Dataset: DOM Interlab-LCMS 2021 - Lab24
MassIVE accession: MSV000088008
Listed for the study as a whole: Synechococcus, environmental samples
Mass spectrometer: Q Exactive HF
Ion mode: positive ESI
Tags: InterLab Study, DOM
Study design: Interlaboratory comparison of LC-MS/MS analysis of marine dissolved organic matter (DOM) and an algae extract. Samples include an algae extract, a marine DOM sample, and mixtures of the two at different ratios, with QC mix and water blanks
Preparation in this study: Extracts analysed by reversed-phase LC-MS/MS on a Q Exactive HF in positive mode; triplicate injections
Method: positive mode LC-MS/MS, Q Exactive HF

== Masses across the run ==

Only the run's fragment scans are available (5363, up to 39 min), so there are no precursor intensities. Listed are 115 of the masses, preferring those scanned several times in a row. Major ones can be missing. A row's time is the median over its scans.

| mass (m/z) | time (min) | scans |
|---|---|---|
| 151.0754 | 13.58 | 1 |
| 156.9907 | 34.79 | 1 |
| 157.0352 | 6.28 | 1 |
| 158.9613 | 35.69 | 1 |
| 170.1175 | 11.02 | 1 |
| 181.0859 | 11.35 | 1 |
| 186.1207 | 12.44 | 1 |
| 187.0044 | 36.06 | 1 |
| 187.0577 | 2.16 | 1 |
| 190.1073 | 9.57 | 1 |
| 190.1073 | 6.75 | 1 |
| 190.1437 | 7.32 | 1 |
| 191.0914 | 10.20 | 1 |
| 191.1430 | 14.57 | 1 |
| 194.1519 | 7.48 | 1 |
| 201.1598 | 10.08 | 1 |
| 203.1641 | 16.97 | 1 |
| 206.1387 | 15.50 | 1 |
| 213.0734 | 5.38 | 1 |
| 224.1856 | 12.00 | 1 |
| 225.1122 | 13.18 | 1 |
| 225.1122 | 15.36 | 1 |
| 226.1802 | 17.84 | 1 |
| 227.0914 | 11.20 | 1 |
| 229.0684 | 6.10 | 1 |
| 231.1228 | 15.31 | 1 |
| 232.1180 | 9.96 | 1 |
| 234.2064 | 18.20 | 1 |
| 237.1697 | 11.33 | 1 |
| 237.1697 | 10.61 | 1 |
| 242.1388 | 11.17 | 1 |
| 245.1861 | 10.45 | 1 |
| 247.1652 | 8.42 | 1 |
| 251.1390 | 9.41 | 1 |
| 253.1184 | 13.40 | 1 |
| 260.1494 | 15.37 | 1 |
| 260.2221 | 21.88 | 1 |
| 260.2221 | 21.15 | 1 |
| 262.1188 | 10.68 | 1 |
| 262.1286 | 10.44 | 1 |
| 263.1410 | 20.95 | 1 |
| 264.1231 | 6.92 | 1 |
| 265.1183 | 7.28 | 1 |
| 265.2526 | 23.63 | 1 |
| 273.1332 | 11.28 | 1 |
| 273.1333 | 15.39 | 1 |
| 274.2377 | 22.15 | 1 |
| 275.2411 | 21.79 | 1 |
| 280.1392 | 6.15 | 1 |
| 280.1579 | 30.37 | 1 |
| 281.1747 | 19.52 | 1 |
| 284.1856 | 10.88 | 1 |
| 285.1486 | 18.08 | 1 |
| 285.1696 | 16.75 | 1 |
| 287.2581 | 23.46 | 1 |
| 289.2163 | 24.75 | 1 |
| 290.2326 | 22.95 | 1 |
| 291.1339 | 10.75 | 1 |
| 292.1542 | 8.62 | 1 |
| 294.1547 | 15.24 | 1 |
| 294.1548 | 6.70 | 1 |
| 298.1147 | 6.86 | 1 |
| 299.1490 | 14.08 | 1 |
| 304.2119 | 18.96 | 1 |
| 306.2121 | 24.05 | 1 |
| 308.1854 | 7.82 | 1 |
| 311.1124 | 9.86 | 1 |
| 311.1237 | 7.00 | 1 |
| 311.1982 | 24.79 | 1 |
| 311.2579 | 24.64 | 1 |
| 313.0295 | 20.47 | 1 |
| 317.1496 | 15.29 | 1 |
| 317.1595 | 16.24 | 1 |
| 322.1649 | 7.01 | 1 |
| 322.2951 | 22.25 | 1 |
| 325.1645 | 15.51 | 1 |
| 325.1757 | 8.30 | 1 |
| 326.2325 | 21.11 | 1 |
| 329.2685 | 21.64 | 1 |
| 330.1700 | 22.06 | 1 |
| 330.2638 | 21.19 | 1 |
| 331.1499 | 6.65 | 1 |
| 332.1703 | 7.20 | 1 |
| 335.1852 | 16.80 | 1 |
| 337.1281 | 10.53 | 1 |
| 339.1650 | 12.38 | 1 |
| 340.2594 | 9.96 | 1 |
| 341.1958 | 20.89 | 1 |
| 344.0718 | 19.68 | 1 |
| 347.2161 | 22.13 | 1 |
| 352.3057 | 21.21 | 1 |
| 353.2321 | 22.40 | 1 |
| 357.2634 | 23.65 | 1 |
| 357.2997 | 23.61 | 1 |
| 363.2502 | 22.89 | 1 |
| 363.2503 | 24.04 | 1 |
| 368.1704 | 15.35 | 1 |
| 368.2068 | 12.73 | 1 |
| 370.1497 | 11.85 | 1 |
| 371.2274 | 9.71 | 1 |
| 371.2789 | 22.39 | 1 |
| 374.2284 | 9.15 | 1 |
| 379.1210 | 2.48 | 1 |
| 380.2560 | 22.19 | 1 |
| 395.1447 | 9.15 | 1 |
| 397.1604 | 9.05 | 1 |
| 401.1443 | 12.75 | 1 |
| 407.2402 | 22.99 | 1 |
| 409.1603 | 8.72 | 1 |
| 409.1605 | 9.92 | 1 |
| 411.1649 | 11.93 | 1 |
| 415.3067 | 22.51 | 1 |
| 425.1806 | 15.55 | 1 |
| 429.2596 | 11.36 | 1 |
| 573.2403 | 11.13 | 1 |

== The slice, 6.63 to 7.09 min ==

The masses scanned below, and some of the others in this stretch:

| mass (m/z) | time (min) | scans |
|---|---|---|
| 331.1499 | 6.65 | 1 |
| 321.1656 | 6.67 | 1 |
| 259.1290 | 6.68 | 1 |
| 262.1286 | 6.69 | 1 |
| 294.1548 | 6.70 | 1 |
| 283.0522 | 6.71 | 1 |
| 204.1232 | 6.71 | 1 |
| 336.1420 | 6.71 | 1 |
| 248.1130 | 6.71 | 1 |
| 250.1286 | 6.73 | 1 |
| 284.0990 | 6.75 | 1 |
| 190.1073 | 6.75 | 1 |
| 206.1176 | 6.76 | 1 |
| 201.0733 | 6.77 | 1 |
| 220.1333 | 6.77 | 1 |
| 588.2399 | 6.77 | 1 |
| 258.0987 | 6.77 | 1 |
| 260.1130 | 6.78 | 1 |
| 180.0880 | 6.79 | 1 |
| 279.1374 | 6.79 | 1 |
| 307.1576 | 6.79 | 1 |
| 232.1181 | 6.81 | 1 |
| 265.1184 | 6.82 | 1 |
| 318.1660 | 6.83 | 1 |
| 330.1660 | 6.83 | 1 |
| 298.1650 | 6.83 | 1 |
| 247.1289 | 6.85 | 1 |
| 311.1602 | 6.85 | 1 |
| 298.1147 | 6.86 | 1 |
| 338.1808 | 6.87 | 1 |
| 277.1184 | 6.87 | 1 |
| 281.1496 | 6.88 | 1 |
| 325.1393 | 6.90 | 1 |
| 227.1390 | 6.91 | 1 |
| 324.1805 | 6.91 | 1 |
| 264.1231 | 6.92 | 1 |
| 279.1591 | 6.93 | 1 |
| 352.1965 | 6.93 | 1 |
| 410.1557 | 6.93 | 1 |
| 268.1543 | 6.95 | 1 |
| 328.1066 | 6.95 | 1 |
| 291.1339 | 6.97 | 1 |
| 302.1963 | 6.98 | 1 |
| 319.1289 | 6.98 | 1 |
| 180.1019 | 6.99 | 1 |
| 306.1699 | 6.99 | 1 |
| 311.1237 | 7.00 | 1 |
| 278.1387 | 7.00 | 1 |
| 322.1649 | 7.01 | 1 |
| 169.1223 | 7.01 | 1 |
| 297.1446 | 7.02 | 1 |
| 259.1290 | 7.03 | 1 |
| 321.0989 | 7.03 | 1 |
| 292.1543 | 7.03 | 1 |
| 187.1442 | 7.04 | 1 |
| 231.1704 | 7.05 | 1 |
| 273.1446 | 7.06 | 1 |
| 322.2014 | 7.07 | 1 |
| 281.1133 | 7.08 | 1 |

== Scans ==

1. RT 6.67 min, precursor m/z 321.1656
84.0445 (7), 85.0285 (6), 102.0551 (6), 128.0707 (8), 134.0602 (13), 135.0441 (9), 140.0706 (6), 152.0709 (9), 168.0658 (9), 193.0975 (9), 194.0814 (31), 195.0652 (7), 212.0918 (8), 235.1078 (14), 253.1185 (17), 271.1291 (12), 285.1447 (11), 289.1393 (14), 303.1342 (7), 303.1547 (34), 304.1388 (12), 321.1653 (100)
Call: C13H25N2O7+; most likely C13H24N2O7 as [M+H]+. No structure assigned.
Peak formulas, by exact mass: m/z 84.0445 C4H6NO+ | m/z 85.0285 C4H5O2+ | m/z 102.0551 C4H8NO2+ | m/z 128.0707 C6H10NO2+ | m/z 134.0602 C8H8NO+ | m/z 135.0441 C8H7O2+ | m/z 140.0706 C7H10NO2+ | m/z 152.0709 C8H10NO2+ | m/z 168.0658 C8H10NO3+ | m/z 193.0975 C10H13N2O2+ | m/z 194.0814 C10H12NO3+ | m/z 195.0652 C10H11O4+ | m/z 212.0918 C10H14NO4+ | m/z 235.1078 C12H15N2O3+ | m/z 253.1185 C12H17N2O4+ | m/z 271.1291 C12H19N2O5+ | m/z 285.1447 C13H21N2O5+ | m/z 289.1393 C12H21N2O6+ | m/z 303.1547 C13H23N2O6+ | m/z 304.1388 C13H22NO7+ | m/z 321.1653 C13H25N2O7+ (precursor)

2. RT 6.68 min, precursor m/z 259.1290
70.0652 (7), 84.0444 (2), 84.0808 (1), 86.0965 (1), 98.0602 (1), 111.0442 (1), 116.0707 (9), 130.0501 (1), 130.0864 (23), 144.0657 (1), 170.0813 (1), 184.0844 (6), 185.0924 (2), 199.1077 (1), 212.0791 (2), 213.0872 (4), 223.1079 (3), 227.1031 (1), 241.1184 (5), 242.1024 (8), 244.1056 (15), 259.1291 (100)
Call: Composition C11H19N2O5+; not identified further. Class: Carboxylic acids and derivatives.
Peak formulas, by exact mass: m/z 70.0652 C4H8N+ | m/z 84.0444 C4H6NO+ | m/z 116.0707 C5H10NO2+ | m/z 130.0864 C6H12NO2+ | m/z 144.0657 C6H10NO3+ | m/z 170.0813 C8H12NO3+ | m/z 184.0844 C8H12N2O3+• | m/z 185.0924 C8H13N2O3+ | m/z 199.1077 C9H15N2O3+ | m/z 213.0872 C9H13N2O4+ | m/z 223.1079 C11H15N2O3+ | m/z 227.1031 C10H15N2O4+ | m/z 241.1184 C11H17N2O4+ | m/z 242.1024 C11H16NO5+ | m/z 244.1056 C10H16N2O5+• | m/z 259.1291 C11H19N2O5+ (precursor)

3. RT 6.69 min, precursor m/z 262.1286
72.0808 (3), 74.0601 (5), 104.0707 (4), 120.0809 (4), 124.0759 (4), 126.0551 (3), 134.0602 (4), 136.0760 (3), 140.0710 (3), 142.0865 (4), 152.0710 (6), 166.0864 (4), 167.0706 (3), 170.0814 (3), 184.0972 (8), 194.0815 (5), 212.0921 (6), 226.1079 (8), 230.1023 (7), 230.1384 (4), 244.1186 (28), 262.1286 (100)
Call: Composition C11H20NO6+; not identified further.
Peak formulas, by exact mass: m/z 72.0808 C4H10N+ | m/z 74.0601 C3H8NO+ | m/z 104.0707 C4H10NO2+ | m/z 120.0809 C8H10N+ | m/z 124.0759 C7H10NO+ | m/z 126.0551 C6H8NO2+ | m/z 134.0602 C8H8NO+ | m/z 136.0760 C8H10NO+ | m/z 140.0710 C7H10NO2+ | m/z 142.0865 C7H12NO2+ | m/z 152.0710 C8H10NO2+ | m/z 166.0864 C9H12NO2+ | m/z 167.0706 C9H11O3+ | m/z 170.0814 C8H12NO3+ | m/z 184.0972 C9H14NO3+ | m/z 194.0815 C10H12NO3+ | m/z 212.0921 C10H14NO4+ | m/z 226.1079 C11H16NO4+ | m/z 230.1023 C10H16NO5+ | m/z 244.1186 C11H18NO5+ | m/z 262.1286 C11H20NO6+ (precursor)

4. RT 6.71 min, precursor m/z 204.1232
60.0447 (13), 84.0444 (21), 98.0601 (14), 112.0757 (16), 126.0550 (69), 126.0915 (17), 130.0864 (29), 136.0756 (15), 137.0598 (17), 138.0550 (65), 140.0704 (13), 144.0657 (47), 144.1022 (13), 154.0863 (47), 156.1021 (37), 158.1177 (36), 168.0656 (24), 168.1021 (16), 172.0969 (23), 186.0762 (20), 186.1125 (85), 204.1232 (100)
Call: Composition C9H18NO4+; not identified further.
Peak formulas, by exact mass: m/z 60.0447 C2H6NO+ | m/z 84.0444 C4H6NO+ | m/z 98.0601 C5H8NO+ | m/z 112.0757 C6H10NO+ | m/z 126.0550 C6H8NO2+ | m/z 126.0915 C7H12NO+ | m/z 130.0864 C6H12NO2+ | m/z 136.0756 C8H10NO+ | m/z 137.0598 C8H9O2+ | m/z 138.0550 C7H8NO2+ | m/z 140.0704 C7H10NO2+ | m/z 144.0657 C6H10NO3+ | m/z 144.1022 C7H14NO2+ | m/z 154.0863 C8H12NO2+ | m/z 156.1021 C8H14NO2+ | m/z 158.1177 C8H16NO2+ | m/z 168.1021 C9H14NO2+ | m/z 172.0969 C8H14NO3+ | m/z 186.1125 C9H16NO3+ | m/z 204.1232 C9H18NO4+ (precursor)

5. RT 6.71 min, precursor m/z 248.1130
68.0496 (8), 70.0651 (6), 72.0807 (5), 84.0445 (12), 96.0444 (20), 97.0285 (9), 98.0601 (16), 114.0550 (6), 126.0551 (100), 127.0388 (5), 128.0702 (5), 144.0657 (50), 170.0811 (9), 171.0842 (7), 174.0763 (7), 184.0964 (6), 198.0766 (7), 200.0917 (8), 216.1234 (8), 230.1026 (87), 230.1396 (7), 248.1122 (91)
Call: Composition C10H18NO6+; not identified further.
Peak formulas, by exact mass: m/z 68.0496 C4H6N+ | m/z 70.0651 C4H8N+ | m/z 72.0807 C4H10N+ | m/z 84.0445 C4H6NO+ | m/z 96.0444 C5H6NO+ | m/z 97.0285 C5H5O2+ | m/z 98.0601 C5H8NO+ | m/z 114.0550 C5H8NO2+ | m/z 126.0551 C6H8NO2+ | m/z 127.0388 C6H7O3+ | m/z 128.0702 C6H10NO2+ | m/z 144.0657 C6H10NO3+ | m/z 170.0811 C8H12NO3+ | m/z 174.0763 C7H12NO4+ | m/z 184.0964 C9H14NO3+ | m/z 198.0766 C9H12NO4+ | m/z 200.0917 C9H14NO4+ | m/z 230.1026 C10H16NO5+ | m/z 248.1122 C10H18NO6+ (precursor)

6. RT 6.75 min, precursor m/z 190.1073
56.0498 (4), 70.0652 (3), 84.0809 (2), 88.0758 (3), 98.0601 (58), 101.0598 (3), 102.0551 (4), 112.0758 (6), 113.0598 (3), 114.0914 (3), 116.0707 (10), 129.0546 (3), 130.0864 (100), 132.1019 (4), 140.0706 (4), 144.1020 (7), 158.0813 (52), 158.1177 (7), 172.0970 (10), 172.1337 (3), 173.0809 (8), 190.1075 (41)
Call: Composition C8H16NO4+; not identified further. Class: Carboxylic acids and derivatives.
Peak formulas, by exact mass: m/z 56.0498 C3H6N+ | m/z 98.0601 C5H8NO+ | m/z 102.0551 C4H8NO2+ | m/z 112.0758 C6H10NO+ | m/z 116.0707 C5H10NO2+ | m/z 130.0864 C6H12NO2+ | m/z 144.1020 C7H14NO2+ | m/z 158.0813 C7H12NO3+ | m/z 172.0970 C8H14NO3+ | m/z 173.0809 C8H13O4+ | m/z 190.1075 C8H16NO4+ (precursor)

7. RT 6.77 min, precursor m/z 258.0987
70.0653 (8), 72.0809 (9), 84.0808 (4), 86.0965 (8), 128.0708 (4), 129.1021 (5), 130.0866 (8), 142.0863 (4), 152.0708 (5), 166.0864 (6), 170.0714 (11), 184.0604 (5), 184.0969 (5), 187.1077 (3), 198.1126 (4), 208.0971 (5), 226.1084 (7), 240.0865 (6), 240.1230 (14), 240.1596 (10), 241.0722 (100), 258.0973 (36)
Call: Ion C12H12N5O2+; neutral C12H11N5O2, RDBE 10; structure open.
Peak formulas, by exact mass: m/z 70.0653 C4H8N+ | m/z 152.0708 C8H10NO2+ | m/z 170.0714 C10H8N3+ | m/z 241.0722 C12H9N4O2+ | m/z 258.0973 C12H12N5O2+ (precursor)

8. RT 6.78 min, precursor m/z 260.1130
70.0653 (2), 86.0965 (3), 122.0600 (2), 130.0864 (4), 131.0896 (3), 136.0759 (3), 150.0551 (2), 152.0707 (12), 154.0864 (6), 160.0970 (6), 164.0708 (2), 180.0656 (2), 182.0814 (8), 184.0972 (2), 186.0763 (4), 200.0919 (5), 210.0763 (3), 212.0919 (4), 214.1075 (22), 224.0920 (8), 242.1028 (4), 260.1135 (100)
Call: C11H18NO6+; most likely C11H17NO6 as [M+H]+. No structure assigned. Class: Carboxylic acids and derivatives.
Peak formulas, by exact mass: m/z 70.0653 C4H8N+ | m/z 86.0965 C5H12N+ | m/z 122.0600 C7H8NO+ | m/z 130.0864 C6H12NO2+ | m/z 136.0759 C8H10NO+ | m/z 150.0551 C8H8NO2+ | m/z 152.0707 C8H10NO2+ | m/z 154.0864 C8H12NO2+ | m/z 160.0970 C7H14NO3+ | m/z 164.0708 C9H10NO2+ | m/z 180.0656 C9H10NO3+ | m/z 182.0814 C9H12NO3+ | m/z 184.0972 C9H14NO3+ | m/z 186.0763 C8H12NO4+ | m/z 200.0919 C9H14NO4+ | m/z 210.0763 C10H12NO4+ | m/z 212.0919 C10H14NO4+ | m/z 214.1075 C10H16NO4+ | m/z 224.0920 C11H14NO4+ | m/z 242.1028 C11H16NO5+ | m/z 260.1135 C11H18NO6+ (precursor)

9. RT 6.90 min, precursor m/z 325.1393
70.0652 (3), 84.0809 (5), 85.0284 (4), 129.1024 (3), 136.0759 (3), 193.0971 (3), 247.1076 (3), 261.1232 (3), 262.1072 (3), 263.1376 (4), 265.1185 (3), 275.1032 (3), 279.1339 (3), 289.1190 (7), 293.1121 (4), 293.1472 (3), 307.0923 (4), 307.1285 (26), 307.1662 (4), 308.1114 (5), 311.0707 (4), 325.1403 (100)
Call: C15H21N2O6+; most likely C15H20N2O6 as [M+H]+. No structure assigned.
Peak formulas, by exact mass: m/z 70.0652 C4H8N+ | m/z 84.0809 C5H10N+ | m/z 85.0284 C4H5O2+ | m/z 129.1024 C6H13N2O+ | m/z 136.0759 C8H10NO+ | m/z 193.0971 C10H13N2O2+ | m/z 247.1076 C13H15N2O3+ | m/z 261.1232 C14H17N2O3+ | m/z 262.1072 C14H16NO4+ | m/z 265.1185 C13H17N2O4+ | m/z 275.1032 C14H15N2O4+ | m/z 279.1339 C14H19N2O4+ | m/z 289.1190 C15H17N2O4+ | m/z 307.1285 C15H19N2O5+ | m/z 325.1403 C15H21N2O6+ (precursor)

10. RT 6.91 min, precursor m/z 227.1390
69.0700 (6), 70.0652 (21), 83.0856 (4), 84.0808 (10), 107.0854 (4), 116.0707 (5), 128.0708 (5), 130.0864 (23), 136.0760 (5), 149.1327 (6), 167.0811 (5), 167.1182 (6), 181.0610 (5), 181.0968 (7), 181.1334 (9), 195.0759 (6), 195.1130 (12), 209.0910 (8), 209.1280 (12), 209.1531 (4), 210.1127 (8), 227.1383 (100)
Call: C11H19N2O3+; most likely C11H18N2O3 as [M+H]+. No structure assigned. Class: Carboxylic acids and derivatives.
Peak formulas, by exact mass: m/z 69.0700 C5H9+ | m/z 70.0652 C4H8N+ | m/z 83.0856 C6H11+ | m/z 84.0808 C5H10N+ | m/z 107.0854 C8H11+ | m/z 116.0707 C5H10NO2+ | m/z 128.0708 C6H10NO2+ | m/z 130.0864 C6H12NO2+ | m/z 136.0760 C8H10NO+ | m/z 167.0811 C8H11N2O2+ | m/z 167.1182 C9H15N2O+ | m/z 181.0968 C9H13N2O2+ | m/z 181.1334 C10H17N2O+ | m/z 195.1130 C10H15N2O2+ | m/z 209.1280 C11H17N2O2+ | m/z 210.1127 C11H16NO3+ | m/z 227.1383 C11H19N2O3+ (precursor)

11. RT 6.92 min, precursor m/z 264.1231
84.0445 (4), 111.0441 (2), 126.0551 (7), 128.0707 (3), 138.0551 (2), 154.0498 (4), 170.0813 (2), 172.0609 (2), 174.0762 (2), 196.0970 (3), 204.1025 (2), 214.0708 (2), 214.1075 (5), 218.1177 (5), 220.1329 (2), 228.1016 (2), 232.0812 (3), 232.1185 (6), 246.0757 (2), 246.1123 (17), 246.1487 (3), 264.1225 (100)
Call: Composition C14H18NO4+; not identified further.
Peak formulas, by exact mass: m/z 84.0445 C4H6NO+ | m/z 111.0441 C6H7O2+ | m/z 126.0551 C6H8NO2+ | m/z 128.0707 C6H10NO2+ | m/z 138.0551 C7H8NO2+ | m/z 154.0498 C7H8NO3+ | m/z 170.0813 C8H12NO3+ | m/z 172.0609 C7H10NO4+ | m/z 174.0762 C7H12NO4+ | m/z 196.0970 C10H14NO3+ | m/z 204.1025 C12H14NO2+ | m/z 214.1075 C10H16NO4+ | m/z 218.1177 C13H16NO2+ | m/z 220.1329 C13H18NO2+ | m/z 228.1016 C14H14NO2+ | m/z 246.1123 C14H16NO3+ | m/z 264.1225 C14H18NO4+ (precursor)

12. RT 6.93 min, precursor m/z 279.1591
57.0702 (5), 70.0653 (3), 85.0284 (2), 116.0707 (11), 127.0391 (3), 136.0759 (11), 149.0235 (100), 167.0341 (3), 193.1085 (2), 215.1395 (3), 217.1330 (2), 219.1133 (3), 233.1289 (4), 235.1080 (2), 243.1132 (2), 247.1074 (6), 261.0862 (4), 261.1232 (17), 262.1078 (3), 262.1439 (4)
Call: C16H23O4+; most likely C16H22O4 as [M+H]+. No structure assigned. Class: Benzene and substituted derivatives.
Peak formulas, by exact mass: m/z 57.0702 C4H9+ | m/z 149.0235 C8H5O3+

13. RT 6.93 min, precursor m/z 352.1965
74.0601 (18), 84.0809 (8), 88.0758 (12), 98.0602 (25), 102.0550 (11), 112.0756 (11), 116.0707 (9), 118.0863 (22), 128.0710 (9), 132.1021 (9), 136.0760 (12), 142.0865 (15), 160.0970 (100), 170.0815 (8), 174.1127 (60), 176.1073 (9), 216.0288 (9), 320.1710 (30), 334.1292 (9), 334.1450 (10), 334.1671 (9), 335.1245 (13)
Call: C15H30NO8+; most likely C15H29NO8 as [M+H]+. No structure assigned.
Peak formulas, by exact mass: m/z 74.0601 C3H8NO+ | m/z 84.0809 C5H10N+ | m/z 88.0758 C4H10NO+ | m/z 98.0602 C5H8NO+ | m/z 102.0550 C4H8NO2+ | m/z 112.0756 C6H10NO+ | m/z 116.0707 C5H10NO2+ | m/z 118.0863 C5H12NO2+ | m/z 128.0710 C6H10NO2+ | m/z 132.1021 C6H14NO2+ | m/z 136.0760 C8H10NO+ | m/z 142.0865 C7H12NO2+ | m/z 160.0970 C7H14NO3+ | m/z 170.0815 C8H12NO3+ | m/z 174.1127 C8H16NO3+ | m/z 176.1073 C11H14NO+ | m/z 320.1710 C14H26NO7+

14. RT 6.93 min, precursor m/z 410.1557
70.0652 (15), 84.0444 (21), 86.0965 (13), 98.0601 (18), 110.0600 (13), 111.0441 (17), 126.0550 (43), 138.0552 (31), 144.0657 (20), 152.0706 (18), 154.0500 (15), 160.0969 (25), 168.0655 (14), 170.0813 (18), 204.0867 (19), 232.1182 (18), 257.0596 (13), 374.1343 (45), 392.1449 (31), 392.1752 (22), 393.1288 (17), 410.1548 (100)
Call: Ion formula probably C18H24N3O8+.
Peak formulas, by exact mass: m/z 70.0652 C4H8N+ | m/z 84.0444 C4H6NO+ | m/z 86.0965 C5H12N+ | m/z 98.0601 C5H8NO+ | m/z 110.0600 C6H8NO+ | m/z 111.0441 C6H7O2+ | m/z 126.0550 C6H8NO2+ | m/z 138.0552 C7H8NO2+ | m/z 144.0657 C6H10NO3+ | m/z 152.0706 C8H10NO2+ | m/z 154.0500 C7H8NO3+ | m/z 160.0969 C7H14NO3+ | m/z 168.0655 C8H10NO3+ | m/z 170.0813 C8H12NO3+ | m/z 204.0867 C8H14NO5+ | m/z 232.1182 C10H18NO5+ | m/z 374.1343 C18H20N3O6+ | m/z 392.1449 C18H22N3O7+ | m/z 393.1288 C18H21N2O8+ | m/z 410.1548 C18H24N3O8+ (precursor)

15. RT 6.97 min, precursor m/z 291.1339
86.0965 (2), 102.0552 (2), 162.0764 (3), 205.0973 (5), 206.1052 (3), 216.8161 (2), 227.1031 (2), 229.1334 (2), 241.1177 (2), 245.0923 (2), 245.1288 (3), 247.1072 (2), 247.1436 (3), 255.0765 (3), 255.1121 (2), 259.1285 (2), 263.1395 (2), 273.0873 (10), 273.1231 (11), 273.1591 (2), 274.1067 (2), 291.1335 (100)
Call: Composition C15H19N2O4+; not identified further.
Peak formulas, by exact mass: m/z 86.0965 C5H12N+ | m/z 102.0552 C4H8NO2+ | m/z 162.0764 C6H12NO4+ | m/z 205.0973 C11H13N2O2+ | m/z 206.1052 C11H14N2O2+• | m/z 227.1031 C10H15N2O4+ | m/z 229.1334 C14H17N2O+ | m/z 241.1177 C11H17N2O4+ | m/z 245.0923 C13H13N2O3+ | m/z 245.1288 C14H17N2O2+ | m/z 247.1072 C13H15N2O3+ | m/z 247.1436 C14H19N2O2+ | m/z 255.1121 C15H15N2O2+ | m/z 263.1395 C14H19N2O3+ | m/z 273.1231 C15H17N2O3+ | m/z 274.1067 C15H16NO4+ | m/z 291.1335 C15H19N2O4+ (precursor)

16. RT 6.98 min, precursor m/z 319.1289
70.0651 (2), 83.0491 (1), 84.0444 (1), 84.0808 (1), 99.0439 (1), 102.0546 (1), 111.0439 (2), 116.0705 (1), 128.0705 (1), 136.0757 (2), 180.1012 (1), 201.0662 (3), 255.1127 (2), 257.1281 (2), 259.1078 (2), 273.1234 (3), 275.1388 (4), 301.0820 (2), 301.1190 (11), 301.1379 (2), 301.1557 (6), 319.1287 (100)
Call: Composition C16H19N2O5+; not identified further.
Peak formulas, by exact mass: m/z 70.0651 C4H8N+ | m/z 83.0491 C5H7O+ | m/z 84.0444 C4H6NO+ | m/z 84.0808 C5H10N+ | m/z 99.0439 C5H7O2+ | m/z 102.0546 C4H8NO2+ | m/z 111.0439 C6H7O2+ | m/z 116.0705 C5H10NO2+ | m/z 128.0705 C6H10NO2+ | m/z 136.0757 C8H10NO+ | m/z 180.1012 C10H14NO2+ | m/z 201.0662 C11H9N2O2+ | m/z 255.1127 C15H15N2O2+ | m/z 257.1281 C15H17N2O2+ | m/z 259.1078 C14H15N2O3+ | m/z 273.1234 C15H17N2O3+ | m/z 275.1388 C15H19N2O3+ | m/z 301.1190 C16H17N2O4+ | m/z 319.1287 C16H19N2O5+ (precursor)

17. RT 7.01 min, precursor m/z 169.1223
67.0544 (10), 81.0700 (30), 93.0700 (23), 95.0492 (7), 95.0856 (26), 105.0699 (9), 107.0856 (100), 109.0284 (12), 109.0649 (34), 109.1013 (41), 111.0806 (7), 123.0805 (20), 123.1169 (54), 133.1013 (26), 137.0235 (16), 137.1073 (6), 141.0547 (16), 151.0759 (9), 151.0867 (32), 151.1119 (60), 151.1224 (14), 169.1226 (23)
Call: C10H17O2+; most likely C10H16O2 as [M+H]+. No structure assigned.
Peak formulas, by exact mass: m/z 67.0544 C5H7+ | m/z 81.0700 C6H9+ | m/z 93.0700 C7H9+ | m/z 95.0492 C6H7O+ | m/z 95.0856 C7H11+ | m/z 105.0699 C8H9+ | m/z 107.0856 C8H11+ | m/z 109.0649 C7H9O+ | m/z 109.1013 C8H13+ | m/z 111.0806 C7H11O+ | m/z 123.0805 C8H11O+ | m/z 123.1169 C9H15+ | m/z 133.1013 C10H13+ | m/z 151.1119 C10H15O+ | m/z 169.1226 C10H17O2+ (precursor)

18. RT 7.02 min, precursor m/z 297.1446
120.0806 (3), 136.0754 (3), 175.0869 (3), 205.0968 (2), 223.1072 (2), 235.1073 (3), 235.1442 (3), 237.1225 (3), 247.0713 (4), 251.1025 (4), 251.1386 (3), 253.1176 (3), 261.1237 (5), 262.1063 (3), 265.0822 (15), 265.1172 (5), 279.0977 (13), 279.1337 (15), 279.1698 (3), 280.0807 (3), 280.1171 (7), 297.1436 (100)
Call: Composition C14H21N2O5+; not identified further.
Peak formulas, by exact mass: m/z 120.0806 C8H10N+ | m/z 136.0754 C8H10NO+ | m/z 175.0869 C10H11N2O+ | m/z 205.0968 C11H13N2O2+ | m/z 223.1072 C11H15N2O3+ | m/z 235.1073 C12H15N2O3+ | m/z 235.1442 C13H19N2O2+ | m/z 251.1025 C12H15N2O4+ | m/z 251.1386 C13H19N2O3+ | m/z 253.1176 C12H17N2O4+ | m/z 261.1237 C14H17N2O3+ | m/z 279.1337 C14H19N2O4+ | m/z 297.1436 C14H21N2O5+ (precursor)

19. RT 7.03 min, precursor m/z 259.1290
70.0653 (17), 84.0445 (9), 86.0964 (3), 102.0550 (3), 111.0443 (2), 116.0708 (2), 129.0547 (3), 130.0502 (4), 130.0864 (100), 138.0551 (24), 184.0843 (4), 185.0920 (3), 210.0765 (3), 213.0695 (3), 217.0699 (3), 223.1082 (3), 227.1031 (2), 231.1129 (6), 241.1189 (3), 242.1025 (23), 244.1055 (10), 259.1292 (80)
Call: Composition C11H19N2O5+; not identified further. Class: Carboxylic acids and derivatives.
Peak formulas, by exact mass: m/z 70.0653 C4H8N+ | m/z 84.0445 C4H6NO+ | m/z 130.0864 C6H12NO2+ | m/z 138.0551 C7H8NO2+ | m/z 242.1025 C11H16NO5+ | m/z 259.1292 C11H19N2O5+ (precursor)

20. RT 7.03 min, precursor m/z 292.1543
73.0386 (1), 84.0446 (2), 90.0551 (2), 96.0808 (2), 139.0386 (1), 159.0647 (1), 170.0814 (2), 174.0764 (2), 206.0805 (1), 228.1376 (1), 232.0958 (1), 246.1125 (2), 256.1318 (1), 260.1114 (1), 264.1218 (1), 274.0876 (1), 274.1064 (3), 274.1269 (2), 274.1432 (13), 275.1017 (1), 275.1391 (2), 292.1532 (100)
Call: Composition C16H22NO4+; not identified further.
Peak formulas, by exact mass: m/z 84.0446 C4H6NO+ | m/z 90.0551 C3H8NO2+ | m/z 96.0808 C6H10N+ | m/z 139.0386 C7H7O3+ | m/z 159.0647 C7H11O4+ | m/z 170.0814 C8H12NO3+ | m/z 174.0764 C7H12NO4+ | m/z 206.0805 C11H12NO3+ | m/z 228.1376 C15H18NO+ | m/z 246.1125 C14H16NO3+ | m/z 274.1432 C16H20NO3+ | m/z 292.1532 C16H22NO4+ (precursor)

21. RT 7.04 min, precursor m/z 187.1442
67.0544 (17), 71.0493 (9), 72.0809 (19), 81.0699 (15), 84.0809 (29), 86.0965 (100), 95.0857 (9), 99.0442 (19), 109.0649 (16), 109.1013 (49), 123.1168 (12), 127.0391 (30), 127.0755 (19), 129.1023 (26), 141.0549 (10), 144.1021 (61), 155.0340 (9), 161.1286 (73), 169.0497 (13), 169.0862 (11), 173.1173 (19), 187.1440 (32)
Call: C9H19N2O2+; most likely C9H18N2O2 as [M+H]+. No structure assigned.
Peak formulas, by exact mass: m/z 67.0544 C5H7+ | m/z 71.0493 C4H7O+ | m/z 72.0809 C4H10N+ | m/z 81.0699 C6H9+ | m/z 84.0809 C5H10N+ | m/z 86.0965 C5H12N+ | m/z 95.0857 C7H11+ | m/z 99.0442 C5H7O2+ | m/z 109.0649 C7H9O+ | m/z 109.1013 C8H13+ | m/z 127.0755 C7H11O2+ | m/z 129.1023 C6H13N2O+ | m/z 144.1021 C7H14NO2+ | m/z 161.1286 C7H17N2O2+ | m/z 187.1440 C9H19N2O2+ (precursor)

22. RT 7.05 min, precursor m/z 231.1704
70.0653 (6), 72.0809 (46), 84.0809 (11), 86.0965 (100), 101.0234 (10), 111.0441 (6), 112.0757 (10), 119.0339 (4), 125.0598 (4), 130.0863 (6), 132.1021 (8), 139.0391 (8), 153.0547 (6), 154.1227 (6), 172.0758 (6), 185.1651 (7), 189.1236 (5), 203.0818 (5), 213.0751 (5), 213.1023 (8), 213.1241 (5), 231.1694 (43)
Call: C11H23N2O3+; most likely C11H22N2O3 as [M+H]+. No structure assigned. Class: Carboxylic acids and derivatives.
Peak formulas, by exact mass: m/z 70.0653 C4H8N+ | m/z 72.0809 C4H10N+ | m/z 84.0809 C5H10N+ | m/z 86.0965 C5H12N+ | m/z 101.0234 C4H5O3+ | m/z 111.0441 C6H7O2+ | m/z 112.0757 C6H10NO+ | m/z 125.0598 C7H9O2+ | m/z 130.0863 C6H12NO2+ | m/z 132.1021 C6H14NO2+ | m/z 154.1227 C9H16NO+ | m/z 185.1651 C10H21N2O+ | m/z 189.1236 C8H17N2O3+ | m/z 231.1694 C11H23N2O3+ (precursor)
Candidates for C11H22N2O3 [M+H]+, with the chance of each: 0.13 Leucylvaline, CC(C)CC(N)C(=O)NC(C(=O)O)C(C)C | 0.06 Valylleucine, CC(C)CC(NC(=O)C(N)C(C)C)C(=O)O | 0.81 something else

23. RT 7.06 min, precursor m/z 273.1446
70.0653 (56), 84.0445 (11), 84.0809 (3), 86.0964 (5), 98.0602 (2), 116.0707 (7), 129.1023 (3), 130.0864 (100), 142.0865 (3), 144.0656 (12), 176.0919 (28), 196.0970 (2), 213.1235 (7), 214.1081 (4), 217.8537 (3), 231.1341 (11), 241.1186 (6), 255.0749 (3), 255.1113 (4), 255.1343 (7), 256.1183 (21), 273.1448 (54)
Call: C12H21N2O5+; most likely C12H20N2O5 as [M+H]+. No structure assigned.
Peak formulas, by exact mass: m/z 70.0653 C4H8N+ | m/z 84.0445 C4H6NO+ | m/z 86.0964 C5H12N+ | m/z 116.0707 C5H10NO2+ | m/z 130.0864 C6H12NO2+ | m/z 144.0656 C6H10NO3+ | m/z 176.0919 C7H14NO4+ | m/z 213.1235 C10H17N2O3+ | m/z 231.1341 C10H19N2O4+ | m/z 241.1186 C11H17N2O4+ | m/z 255.1343 C12H19N2O4+ | m/z 256.1183 C12H18NO5+ | m/z 273.1448 C12H21N2O5+ (precursor)
Candidates for C12H20N2O5 [M+H]+, with the chance of each: 0.17 COC(=O)C(N)CCC(=O)N1CCCC1C(=O)OC (in silico) | 0.83 something else

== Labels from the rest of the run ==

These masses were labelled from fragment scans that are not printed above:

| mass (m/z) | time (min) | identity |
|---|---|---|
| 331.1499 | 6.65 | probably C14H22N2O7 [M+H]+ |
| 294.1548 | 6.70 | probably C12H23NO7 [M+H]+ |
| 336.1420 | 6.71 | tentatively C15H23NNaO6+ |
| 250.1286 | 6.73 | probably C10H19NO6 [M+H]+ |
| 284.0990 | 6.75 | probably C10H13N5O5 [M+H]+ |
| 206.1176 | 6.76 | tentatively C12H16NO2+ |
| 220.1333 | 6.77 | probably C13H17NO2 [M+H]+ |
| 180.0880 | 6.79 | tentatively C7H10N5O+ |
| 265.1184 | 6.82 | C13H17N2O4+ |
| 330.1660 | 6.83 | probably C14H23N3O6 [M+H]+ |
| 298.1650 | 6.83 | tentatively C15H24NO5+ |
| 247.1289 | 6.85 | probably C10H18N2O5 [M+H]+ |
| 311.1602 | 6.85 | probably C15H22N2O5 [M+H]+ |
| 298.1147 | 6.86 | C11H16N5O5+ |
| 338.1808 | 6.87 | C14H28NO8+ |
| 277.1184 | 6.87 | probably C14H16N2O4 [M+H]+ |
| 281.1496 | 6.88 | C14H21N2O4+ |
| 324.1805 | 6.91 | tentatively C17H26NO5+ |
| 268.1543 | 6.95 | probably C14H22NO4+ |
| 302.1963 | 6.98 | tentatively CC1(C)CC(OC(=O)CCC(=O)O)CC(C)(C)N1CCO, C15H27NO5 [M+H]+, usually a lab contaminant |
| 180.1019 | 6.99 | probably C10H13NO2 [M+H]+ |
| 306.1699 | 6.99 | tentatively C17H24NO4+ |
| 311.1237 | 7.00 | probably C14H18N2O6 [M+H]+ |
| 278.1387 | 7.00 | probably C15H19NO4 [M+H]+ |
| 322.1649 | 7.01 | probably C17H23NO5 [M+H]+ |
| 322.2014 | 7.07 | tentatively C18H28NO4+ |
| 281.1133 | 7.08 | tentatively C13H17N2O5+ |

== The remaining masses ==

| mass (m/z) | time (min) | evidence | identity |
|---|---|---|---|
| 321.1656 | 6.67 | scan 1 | probably C13H24N2O7 [M+H]+ |
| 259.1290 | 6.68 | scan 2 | C11H19N2O5+ |
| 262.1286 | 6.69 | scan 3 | C11H20NO6+ |
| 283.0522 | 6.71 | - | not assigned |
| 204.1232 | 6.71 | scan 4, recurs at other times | C9H18NO4+ (perhaps background, or a peak's tail) |
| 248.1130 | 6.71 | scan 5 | C10H18NO6+ |
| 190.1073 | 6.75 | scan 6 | C8H16NO4+ |
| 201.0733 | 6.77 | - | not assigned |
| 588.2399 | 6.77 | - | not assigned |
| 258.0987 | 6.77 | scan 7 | C12H12N5O2+ |
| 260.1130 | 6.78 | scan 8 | probably C11H17NO6 [M+H]+ |
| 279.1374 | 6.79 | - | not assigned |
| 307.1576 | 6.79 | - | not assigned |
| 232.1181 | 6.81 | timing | probably [M+H-H2O]+ of the molecule that gives 250.1286 (C10H19NO6) |
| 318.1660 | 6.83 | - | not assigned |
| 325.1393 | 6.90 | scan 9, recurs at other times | probably C15H20N2O6 [M+H]+ (perhaps background, or a peak's tail) |
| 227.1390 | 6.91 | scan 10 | probably C11H18N2O3 [M+H]+ |
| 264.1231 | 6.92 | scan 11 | C14H18NO4+ |
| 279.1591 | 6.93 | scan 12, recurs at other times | probably C16H22O4 [M+H]+ (perhaps background, or a peak's tail) |
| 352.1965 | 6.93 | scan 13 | probably C15H29NO8 [M+H]+ |
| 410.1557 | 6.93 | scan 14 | tentatively C18H24N3O8+ |
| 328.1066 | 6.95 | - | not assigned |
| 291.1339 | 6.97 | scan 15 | C15H19N2O4+ |
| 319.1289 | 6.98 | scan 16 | C16H19N2O5+ |
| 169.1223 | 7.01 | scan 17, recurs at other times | probably C10H16O2 [M+H]+ (perhaps background, or a peak's tail) |
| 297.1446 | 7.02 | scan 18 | C14H21N2O5+ |
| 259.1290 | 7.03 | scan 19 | C11H19N2O5+ |
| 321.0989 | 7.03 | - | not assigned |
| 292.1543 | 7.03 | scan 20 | C16H22NO4+ |
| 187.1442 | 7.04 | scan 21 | probably C9H18N2O2 [M+H]+ |
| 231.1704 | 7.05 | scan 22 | probably C11H22N2O3 [M+H]+ |
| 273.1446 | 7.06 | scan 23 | probably C12H20N2O5 [M+H]+ |

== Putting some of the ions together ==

- At 6.73 min, 2 masses probably come from one molecule, C10H19NO6: 250.1286 [M+H]+ and 232.1181 [M+H-H2O]+.